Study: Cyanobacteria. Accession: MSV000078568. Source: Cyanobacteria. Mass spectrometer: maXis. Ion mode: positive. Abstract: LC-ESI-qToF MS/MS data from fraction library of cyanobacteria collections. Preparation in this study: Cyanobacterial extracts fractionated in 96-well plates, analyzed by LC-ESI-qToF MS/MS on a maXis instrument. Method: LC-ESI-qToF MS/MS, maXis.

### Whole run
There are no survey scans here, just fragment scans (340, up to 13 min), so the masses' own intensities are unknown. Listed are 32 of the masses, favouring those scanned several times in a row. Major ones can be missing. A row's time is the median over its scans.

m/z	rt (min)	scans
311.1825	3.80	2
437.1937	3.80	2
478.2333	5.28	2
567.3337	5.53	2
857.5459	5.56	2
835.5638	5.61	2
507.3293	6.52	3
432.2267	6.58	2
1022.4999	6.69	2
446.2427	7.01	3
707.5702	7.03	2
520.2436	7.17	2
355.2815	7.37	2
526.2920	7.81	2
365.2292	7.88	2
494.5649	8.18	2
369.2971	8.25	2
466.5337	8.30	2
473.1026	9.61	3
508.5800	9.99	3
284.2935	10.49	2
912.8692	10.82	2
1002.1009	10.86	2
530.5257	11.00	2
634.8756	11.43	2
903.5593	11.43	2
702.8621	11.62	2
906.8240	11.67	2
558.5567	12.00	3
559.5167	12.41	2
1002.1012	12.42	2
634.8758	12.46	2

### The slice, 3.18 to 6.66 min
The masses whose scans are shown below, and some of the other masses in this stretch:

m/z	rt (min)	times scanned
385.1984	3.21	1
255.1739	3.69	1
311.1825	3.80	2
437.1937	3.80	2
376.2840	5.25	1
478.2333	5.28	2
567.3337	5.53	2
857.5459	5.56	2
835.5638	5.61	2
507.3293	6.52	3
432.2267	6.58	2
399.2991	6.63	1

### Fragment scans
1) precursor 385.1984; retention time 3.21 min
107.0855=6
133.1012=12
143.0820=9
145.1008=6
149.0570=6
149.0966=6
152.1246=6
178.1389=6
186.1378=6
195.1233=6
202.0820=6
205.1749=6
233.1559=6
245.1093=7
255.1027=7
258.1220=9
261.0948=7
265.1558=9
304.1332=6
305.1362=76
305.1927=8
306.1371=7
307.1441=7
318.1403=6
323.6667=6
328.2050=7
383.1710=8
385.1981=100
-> Tentative composition C21H30NaO5+.
Peaks:
  107.0855 C8H11+
  133.1012 C10H13+
  145.1008 C11H13+
  149.0570 C7H10NaO2+
  149.0966 C10H13O+
  195.1233 C8H19O5+ (loss of C13H11Na)
  233.1559 C15H21O2+ (loss of C6H9NaO3)
  385.1981 C21H30NaO5+ precursor
Candidates for C21H30O5 [M+Na]+, with the chance of each:
  18-hydroxycorticosterone, CC12CCC(=O)C=C1CCC1C2C(O)CC2(CO)C(C(=O)CO)CCC12 0.25
  not listed 0.75

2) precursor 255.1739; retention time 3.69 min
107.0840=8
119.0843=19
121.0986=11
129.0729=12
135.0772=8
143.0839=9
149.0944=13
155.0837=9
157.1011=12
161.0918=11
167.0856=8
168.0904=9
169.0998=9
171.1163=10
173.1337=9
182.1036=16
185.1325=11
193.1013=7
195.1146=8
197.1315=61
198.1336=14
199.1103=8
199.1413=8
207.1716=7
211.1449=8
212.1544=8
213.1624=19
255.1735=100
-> Tentative composition C18H23O+.
Peaks:
  107.0840 C8H11+ (loss of C10H12O)
  119.0843 C9H11+ (loss of C9H12O)
  143.0839 C11H11+ (loss of C7H12O)
  149.0944 C10H13O+ (loss of C8H10)
  155.0837 C12H11+ (loss of C6H12O)
  157.1011 C12H13+ (loss of C6H10O)
  167.0856 C13H11+ (loss of C5H12O)
  169.0998 C13H13+ (loss of C5H10O)
  171.1163 C13H15+ (loss of C5H8O)
  173.1337 C13H17+ (loss of C5H6O)
  185.1325 C14H17+ (loss of C4H6O)
  193.1013 C15H13+
  195.1146 C15H15+ (loss of C3H8O)
  197.1315 C15H17+ (loss of C3H6O)
  199.1103 C14H15O+ (loss of C4H8)
  213.1624 C16H21+ (loss of C2H2O)
  255.1735 C18H23O+ precursor

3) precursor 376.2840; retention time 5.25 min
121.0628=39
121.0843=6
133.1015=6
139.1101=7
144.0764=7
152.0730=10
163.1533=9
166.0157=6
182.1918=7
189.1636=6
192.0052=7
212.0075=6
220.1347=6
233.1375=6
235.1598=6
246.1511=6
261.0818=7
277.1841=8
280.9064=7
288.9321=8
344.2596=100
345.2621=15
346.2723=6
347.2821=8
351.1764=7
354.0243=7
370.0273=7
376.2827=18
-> Tentative composition C23H38NO3+.
Peaks:
  121.0843 C5H13O3+
  133.1015 C10H13+
  139.1101 C9H15O+
  182.1918 C12H24N+ (loss of C11H14O3)
  189.1636 C14H21+ (loss of C9H17NO3)
  220.1347 C13H18NO2+ (loss of C10H20O)
  246.1511 C15H20NO2+ (loss of C8H18O)
  344.2596 C22H34NO2+ (loss of CH4O)
  346.2723 C22H36NO2+ (loss of CH2O)
  376.2827 C23H38NO3+ precursor
Candidates for C23H37NO3 [M+H]+, with the chance of each:
  N-[2-(4-hydroxyphenyl)ethyl]-14-methoxytetradec-9-enamide, COCCCCC=CCCCCCCCC(=O)NCCc1ccc(O)cc1 0.14
  not listed 0.86

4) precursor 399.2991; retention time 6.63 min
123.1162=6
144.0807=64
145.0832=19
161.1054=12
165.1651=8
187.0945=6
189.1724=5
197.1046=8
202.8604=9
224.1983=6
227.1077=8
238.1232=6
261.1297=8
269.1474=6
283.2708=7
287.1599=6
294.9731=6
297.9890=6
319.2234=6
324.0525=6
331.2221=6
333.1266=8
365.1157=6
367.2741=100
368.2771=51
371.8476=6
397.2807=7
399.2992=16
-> Tentative composition C25H39N2O2+.
Peaks:
  123.1162 C9H15+
  144.0807 C10H10N+
  161.1054 C10H13N2+
  165.1651 C12H21+
  224.1983 C14H26NO+ (loss of C11H13NO)
  227.1077 C15H15O2+ (loss of C10H24N2)
  367.2741 C24H35N2O+ (loss of CH4O)
  399.2992 C25H39N2O2+ precursor
Candidates for C25H38N2O2 [M+H]+, with the chance of each:
  Hermitamide B, CCCCCCCC(CC=CCCC(=O)NCCc1c[nH]c2ccccc12)OC 0.38
  N-(3-ethylindol-1-yl)-7-methoxytetradec-4-enamide, CCCCCCCC(CC=CCCC(=O)Nn1cc(CC)c2ccccc21)OC 0.09
  not listed 0.53

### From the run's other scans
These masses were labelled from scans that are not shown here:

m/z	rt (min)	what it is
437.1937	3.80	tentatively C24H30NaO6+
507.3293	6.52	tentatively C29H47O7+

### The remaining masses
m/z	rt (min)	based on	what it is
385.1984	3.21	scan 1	tentatively C21H30NaO5+
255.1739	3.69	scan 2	tentatively C18H23O+
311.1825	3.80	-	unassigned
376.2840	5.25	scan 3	tentatively C23H38NO3+
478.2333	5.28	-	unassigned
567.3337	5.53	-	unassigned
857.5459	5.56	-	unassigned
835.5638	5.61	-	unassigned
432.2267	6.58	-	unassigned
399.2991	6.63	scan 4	tentatively C25H39N2O2+